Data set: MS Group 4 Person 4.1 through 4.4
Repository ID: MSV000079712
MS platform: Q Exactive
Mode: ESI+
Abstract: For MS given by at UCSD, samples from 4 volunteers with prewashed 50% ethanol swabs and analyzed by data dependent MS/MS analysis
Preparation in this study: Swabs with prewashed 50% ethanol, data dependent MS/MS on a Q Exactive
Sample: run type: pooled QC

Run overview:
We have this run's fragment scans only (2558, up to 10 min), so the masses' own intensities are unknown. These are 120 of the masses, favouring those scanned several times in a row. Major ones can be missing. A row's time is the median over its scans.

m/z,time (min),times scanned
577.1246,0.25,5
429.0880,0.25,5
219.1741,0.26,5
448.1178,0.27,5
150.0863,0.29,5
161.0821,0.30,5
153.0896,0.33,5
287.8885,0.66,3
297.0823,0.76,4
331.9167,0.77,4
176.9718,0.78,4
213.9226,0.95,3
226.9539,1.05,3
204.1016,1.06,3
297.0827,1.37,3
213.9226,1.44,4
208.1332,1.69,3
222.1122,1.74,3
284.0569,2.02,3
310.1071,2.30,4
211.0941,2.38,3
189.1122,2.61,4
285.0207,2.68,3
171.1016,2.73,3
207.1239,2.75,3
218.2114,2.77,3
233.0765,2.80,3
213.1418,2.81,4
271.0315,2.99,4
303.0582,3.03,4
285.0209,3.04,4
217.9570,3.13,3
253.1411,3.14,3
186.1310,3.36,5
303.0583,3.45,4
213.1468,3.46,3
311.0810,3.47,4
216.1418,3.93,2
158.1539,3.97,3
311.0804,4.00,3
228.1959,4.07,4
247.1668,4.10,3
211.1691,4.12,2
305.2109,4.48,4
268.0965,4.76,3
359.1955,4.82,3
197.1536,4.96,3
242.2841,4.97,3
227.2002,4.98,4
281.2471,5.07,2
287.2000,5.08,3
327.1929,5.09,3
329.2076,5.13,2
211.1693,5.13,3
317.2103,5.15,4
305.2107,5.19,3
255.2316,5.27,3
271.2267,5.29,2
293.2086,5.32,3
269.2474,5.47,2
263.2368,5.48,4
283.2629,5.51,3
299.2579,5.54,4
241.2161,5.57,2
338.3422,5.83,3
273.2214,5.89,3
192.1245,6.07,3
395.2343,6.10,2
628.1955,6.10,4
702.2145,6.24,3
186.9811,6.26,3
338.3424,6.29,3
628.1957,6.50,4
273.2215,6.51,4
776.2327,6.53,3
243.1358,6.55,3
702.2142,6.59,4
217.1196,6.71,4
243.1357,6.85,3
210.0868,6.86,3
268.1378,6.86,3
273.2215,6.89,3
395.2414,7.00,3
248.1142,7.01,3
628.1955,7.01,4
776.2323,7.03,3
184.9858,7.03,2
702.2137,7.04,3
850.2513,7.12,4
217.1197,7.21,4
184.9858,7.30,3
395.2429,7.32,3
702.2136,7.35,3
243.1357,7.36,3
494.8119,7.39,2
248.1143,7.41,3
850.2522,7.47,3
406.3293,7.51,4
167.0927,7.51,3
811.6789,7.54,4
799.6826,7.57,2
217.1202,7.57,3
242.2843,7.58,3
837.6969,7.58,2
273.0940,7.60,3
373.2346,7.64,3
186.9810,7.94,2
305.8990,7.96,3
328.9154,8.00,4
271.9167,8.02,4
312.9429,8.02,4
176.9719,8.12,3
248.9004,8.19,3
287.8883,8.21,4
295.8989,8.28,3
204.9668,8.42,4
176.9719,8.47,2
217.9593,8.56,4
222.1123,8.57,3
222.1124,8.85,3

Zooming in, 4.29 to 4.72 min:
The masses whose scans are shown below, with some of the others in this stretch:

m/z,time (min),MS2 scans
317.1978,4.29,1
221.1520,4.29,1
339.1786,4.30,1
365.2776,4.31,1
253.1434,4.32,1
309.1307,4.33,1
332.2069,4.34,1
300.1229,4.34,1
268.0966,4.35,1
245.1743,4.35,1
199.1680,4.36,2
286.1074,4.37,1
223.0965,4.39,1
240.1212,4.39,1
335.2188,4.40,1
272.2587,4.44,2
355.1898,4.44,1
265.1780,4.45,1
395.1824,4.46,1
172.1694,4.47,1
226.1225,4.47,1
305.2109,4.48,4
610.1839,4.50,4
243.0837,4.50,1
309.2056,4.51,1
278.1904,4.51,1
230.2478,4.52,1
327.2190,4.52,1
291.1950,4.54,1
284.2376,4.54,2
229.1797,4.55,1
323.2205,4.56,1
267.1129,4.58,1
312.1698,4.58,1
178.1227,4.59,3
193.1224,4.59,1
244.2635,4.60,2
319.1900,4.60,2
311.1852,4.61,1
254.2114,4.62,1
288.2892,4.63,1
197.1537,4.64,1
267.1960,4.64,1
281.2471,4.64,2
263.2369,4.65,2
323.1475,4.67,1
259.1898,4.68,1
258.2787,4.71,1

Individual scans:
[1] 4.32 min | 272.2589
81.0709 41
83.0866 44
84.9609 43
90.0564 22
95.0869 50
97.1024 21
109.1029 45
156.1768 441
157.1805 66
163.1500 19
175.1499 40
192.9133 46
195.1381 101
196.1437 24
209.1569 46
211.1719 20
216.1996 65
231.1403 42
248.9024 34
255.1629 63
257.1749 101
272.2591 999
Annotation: Ion formula probably C16H34NO2+. This spectrum alone may not be enough to confirm it.

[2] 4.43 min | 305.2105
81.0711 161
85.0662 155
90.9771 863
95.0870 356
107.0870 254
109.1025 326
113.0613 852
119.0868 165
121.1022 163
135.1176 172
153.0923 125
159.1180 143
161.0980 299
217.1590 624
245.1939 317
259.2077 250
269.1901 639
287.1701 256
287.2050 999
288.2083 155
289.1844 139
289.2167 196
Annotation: Losses from the precursor: 2 H2O to 269.1901. Low-mass fragments fit 135.1176 C10H15+. No confident formula. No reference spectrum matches.

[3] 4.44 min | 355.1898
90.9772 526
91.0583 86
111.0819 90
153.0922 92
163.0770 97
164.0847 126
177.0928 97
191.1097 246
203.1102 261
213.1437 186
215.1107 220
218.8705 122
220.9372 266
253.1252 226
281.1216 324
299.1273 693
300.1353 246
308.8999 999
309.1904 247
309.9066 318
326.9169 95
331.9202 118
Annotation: Losses from the precursor: C4H8 to 299.1273. No confident formula. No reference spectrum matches.

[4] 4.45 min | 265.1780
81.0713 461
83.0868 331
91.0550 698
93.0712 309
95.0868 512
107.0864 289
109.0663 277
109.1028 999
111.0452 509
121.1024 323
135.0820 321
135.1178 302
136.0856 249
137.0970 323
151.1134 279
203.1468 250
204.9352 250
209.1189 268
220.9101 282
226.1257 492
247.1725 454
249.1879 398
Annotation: No confident formula. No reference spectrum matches.

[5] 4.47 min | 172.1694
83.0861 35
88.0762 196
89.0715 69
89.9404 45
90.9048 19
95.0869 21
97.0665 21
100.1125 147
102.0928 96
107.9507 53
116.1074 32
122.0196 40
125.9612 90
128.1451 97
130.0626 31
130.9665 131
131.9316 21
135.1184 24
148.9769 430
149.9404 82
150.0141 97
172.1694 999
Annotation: Likely formula C10H21NO ([M+H]+, ion C10H22NO+).

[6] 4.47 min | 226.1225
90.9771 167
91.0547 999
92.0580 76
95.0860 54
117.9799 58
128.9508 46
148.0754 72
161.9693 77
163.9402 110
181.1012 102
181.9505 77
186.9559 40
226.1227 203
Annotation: Ion formula probably C15H16NO+. (p = 0.78).
Peak formulas, by exact mass:
  91.0547 C7H7+
  95.0860 C7H11+
  148.0754 C9H10NO+ loss of C6H6
  181.1012 C14H13+ loss of CH3NO
  226.1227 C15H16NO+ precursor

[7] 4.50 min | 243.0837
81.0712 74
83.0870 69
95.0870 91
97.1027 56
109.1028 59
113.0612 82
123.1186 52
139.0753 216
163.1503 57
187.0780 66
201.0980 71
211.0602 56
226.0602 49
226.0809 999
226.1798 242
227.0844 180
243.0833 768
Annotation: Candidate ion formulas, none certain: C15H15OS+ 0.14. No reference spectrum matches.

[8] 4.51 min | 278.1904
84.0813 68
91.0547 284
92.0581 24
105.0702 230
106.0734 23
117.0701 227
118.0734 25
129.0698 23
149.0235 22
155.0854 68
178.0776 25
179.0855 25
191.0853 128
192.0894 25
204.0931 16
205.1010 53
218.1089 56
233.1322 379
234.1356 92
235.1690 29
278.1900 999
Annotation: Ion formula C20H24N+; adduct and structure open. (p = 1.00).
Peak formulas, by exact mass:
  84.0813 C5H10N+
  91.0547 C7H7+
  105.0702 C8H9+
  117.0701 C9H9+
  129.0698 C10H9+
  155.0854 C12H11+
  179.0855 C14H11+ loss of C6H13N
  191.0853 C15H11+ loss of C5H13N
  205.1010 C16H13+ loss of C4H11N
  218.1089 C17H14+•
  233.1322 C18H17+ loss of C2H7N
  278.1900 C20H24N+ precursor

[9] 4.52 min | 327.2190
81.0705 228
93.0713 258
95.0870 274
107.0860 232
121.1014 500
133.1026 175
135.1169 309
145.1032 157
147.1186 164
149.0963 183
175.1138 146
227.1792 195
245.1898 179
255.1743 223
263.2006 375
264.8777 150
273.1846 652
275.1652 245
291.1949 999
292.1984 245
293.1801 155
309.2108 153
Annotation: Low-mass fragments fit 149.0963 C10H13O+, 135.1169 C10H15+, 121.1014 C9H13+, 107.0860 C8H11+, 81.0705 C6H9+. No confident formula. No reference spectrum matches.

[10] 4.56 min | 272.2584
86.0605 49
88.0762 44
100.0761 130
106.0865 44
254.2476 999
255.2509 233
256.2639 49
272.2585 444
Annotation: Likely formula C16H33NO2 ([M+H]+, ion C16H34NO2+). (p = 0.80).
Ranked candidates for C16H33NO2 [M+H]+:
  CCCCCCCCCCCCN1CCOC(O)C1 (in silico) (0.11)
  not listed (0.89)
Peak formulas, by exact mass:
  86.0605 C4H8NO+
  88.0762 C4H10NO+
  100.0761 C5H10NO+
  106.0865 C4H12NO2+
  254.2476 C16H32NO+ loss of H2O
  272.2585 C16H34NO2+ precursor

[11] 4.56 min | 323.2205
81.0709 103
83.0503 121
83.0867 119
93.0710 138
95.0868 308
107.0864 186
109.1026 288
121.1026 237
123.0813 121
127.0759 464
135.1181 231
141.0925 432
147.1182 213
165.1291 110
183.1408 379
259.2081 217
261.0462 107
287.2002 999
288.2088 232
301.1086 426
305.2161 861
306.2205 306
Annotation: Losses from the precursor: 2 H2O to 287.2002. Low-mass fragments fit 127.0759 C7H11O2+, 123.0813 C8H11O+. No confident formula. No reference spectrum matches.

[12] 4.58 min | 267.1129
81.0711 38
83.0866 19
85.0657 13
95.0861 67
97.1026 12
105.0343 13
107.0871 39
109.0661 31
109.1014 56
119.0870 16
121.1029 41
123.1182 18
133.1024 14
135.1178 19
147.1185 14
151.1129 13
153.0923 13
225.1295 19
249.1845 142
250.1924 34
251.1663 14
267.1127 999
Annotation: Low-mass fragments fit 135.1178 C10H15+, 109.1014 C8H13+, 95.0861 C7H11+. No confident formula. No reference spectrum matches.

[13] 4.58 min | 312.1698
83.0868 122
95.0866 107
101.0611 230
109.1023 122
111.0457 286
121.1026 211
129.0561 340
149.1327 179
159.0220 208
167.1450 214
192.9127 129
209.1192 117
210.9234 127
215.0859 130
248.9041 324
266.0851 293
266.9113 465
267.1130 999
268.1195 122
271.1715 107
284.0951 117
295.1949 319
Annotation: Losses from the precursor: C2H7N to 267.1130. Low-mass fragments fit 149.1327 C11H17+. No confident formula. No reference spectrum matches.

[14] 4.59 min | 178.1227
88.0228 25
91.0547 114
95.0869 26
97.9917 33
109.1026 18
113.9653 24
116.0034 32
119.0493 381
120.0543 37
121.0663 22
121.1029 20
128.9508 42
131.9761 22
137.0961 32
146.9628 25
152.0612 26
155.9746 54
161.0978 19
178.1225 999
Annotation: Ion formula C11H16NO+; adduct and structure open. (p = 0.99).
Peak formulas, by exact mass:
  91.0547 C7H7+ loss of C4H9NO
  119.0493 C8H7O+ loss of C3H9N
  137.0961 C9H13O+ loss of C2H3N
  178.1225 C11H16NO+ precursor

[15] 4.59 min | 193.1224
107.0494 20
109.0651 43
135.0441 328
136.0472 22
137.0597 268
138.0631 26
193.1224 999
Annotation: Likely formula C12H16O2 ([M+H]+, ion C12H17O2+). (p = 0.82).
Peak formulas, by exact mass:
  107.0494 C7H7O+ loss of C5H10O
  109.0651 C7H9O+ loss of C5H8O
  135.0441 C8H7O2+ loss of C4H10
  137.0597 C8H9O2+ loss of C4H8
  193.1224 C12H17O2+ precursor

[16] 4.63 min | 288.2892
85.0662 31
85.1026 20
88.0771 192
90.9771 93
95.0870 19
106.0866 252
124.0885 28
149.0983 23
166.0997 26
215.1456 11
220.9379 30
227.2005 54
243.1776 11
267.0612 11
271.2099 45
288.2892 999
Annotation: Ion formula probably C17H38NO2+.

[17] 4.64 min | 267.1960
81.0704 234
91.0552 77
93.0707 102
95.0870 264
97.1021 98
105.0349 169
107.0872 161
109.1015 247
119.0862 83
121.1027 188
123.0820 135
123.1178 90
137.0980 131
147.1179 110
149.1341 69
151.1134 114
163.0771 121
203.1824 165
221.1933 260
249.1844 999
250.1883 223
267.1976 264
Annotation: Low-mass fragments fit 119.0862 C9H11+, 109.1015 C8H13+, 93.0707 C7H9+, 81.0704 C6H9+. No confident formula. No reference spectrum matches.

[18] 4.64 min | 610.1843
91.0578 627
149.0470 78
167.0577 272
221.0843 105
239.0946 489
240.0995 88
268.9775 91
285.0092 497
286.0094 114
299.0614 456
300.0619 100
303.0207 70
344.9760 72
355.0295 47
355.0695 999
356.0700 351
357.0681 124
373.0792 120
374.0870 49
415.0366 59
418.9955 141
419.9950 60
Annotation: Reads as siloxane background ion. (p = 0.95)

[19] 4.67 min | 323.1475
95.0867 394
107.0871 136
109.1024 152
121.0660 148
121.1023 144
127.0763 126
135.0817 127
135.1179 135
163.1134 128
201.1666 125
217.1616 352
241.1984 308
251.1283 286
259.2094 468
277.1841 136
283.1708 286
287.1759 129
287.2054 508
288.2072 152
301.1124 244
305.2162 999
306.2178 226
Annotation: No confident formula. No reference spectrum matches.

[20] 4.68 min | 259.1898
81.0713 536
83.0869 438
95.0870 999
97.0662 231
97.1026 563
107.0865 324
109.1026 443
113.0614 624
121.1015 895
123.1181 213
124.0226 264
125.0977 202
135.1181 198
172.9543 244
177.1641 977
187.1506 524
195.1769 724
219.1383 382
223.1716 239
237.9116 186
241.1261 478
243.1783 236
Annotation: Ion formula probably C14H27O4+. This spectrum alone may not be enough to confirm it.

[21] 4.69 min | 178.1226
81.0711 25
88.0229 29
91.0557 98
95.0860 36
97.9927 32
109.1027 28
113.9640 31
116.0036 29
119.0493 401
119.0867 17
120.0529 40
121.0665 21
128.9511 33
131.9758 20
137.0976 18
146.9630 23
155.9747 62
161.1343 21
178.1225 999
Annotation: Ion formula C11H16NO+; adduct and structure open. (p = 0.99).
Peak formulas, by exact mass:
  95.0860 C7H11+ loss of C4H5NO
  119.0493 C8H7O+ loss of C3H9N
  119.0867 C9H11+ loss of C2H5NO
  178.1225 C11H16NO+ precursor

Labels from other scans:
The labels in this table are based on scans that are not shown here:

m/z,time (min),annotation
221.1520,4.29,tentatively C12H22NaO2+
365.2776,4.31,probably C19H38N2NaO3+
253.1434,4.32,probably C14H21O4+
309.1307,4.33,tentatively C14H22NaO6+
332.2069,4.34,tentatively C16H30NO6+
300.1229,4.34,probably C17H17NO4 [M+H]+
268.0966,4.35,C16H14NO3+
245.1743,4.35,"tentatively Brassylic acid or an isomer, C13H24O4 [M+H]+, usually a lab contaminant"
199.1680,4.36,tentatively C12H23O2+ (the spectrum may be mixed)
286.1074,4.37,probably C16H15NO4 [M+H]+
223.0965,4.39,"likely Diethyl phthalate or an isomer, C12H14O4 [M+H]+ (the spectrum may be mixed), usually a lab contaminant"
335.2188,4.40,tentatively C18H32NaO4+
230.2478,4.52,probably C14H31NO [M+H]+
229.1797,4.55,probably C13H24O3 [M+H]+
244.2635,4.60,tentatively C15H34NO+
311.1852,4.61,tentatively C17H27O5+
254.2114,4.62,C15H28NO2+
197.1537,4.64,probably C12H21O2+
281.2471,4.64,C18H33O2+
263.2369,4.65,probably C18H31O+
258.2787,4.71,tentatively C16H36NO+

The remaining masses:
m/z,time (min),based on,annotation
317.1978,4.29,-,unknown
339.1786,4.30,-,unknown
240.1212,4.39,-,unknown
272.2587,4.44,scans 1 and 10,probably C16H33NO2 [M+H]+
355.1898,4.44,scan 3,unknown
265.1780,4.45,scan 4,unknown
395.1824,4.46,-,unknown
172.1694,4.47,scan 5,probably C10H21NO [M+H]+
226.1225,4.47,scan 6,tentatively C15H16NO+
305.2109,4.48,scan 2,unknown
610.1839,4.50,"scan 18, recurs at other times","probably a siloxane background ion (perhaps background, or a peak's tail)"
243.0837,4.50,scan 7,unknown
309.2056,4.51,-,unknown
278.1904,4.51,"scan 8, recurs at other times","C20H24N+ (perhaps background, or a peak's tail)"
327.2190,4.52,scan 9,unknown
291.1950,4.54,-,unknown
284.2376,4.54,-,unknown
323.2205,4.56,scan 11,unknown
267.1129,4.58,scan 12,unknown
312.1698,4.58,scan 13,unknown
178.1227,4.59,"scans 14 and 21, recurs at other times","C11H16NO+ (perhaps background, or a peak's tail)"
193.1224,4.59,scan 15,probably C12H16O2 [M+H]+
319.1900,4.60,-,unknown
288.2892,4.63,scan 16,tentatively C17H38NO2+
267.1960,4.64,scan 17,unknown
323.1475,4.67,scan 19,unknown
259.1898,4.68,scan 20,tentatively C14H27O4+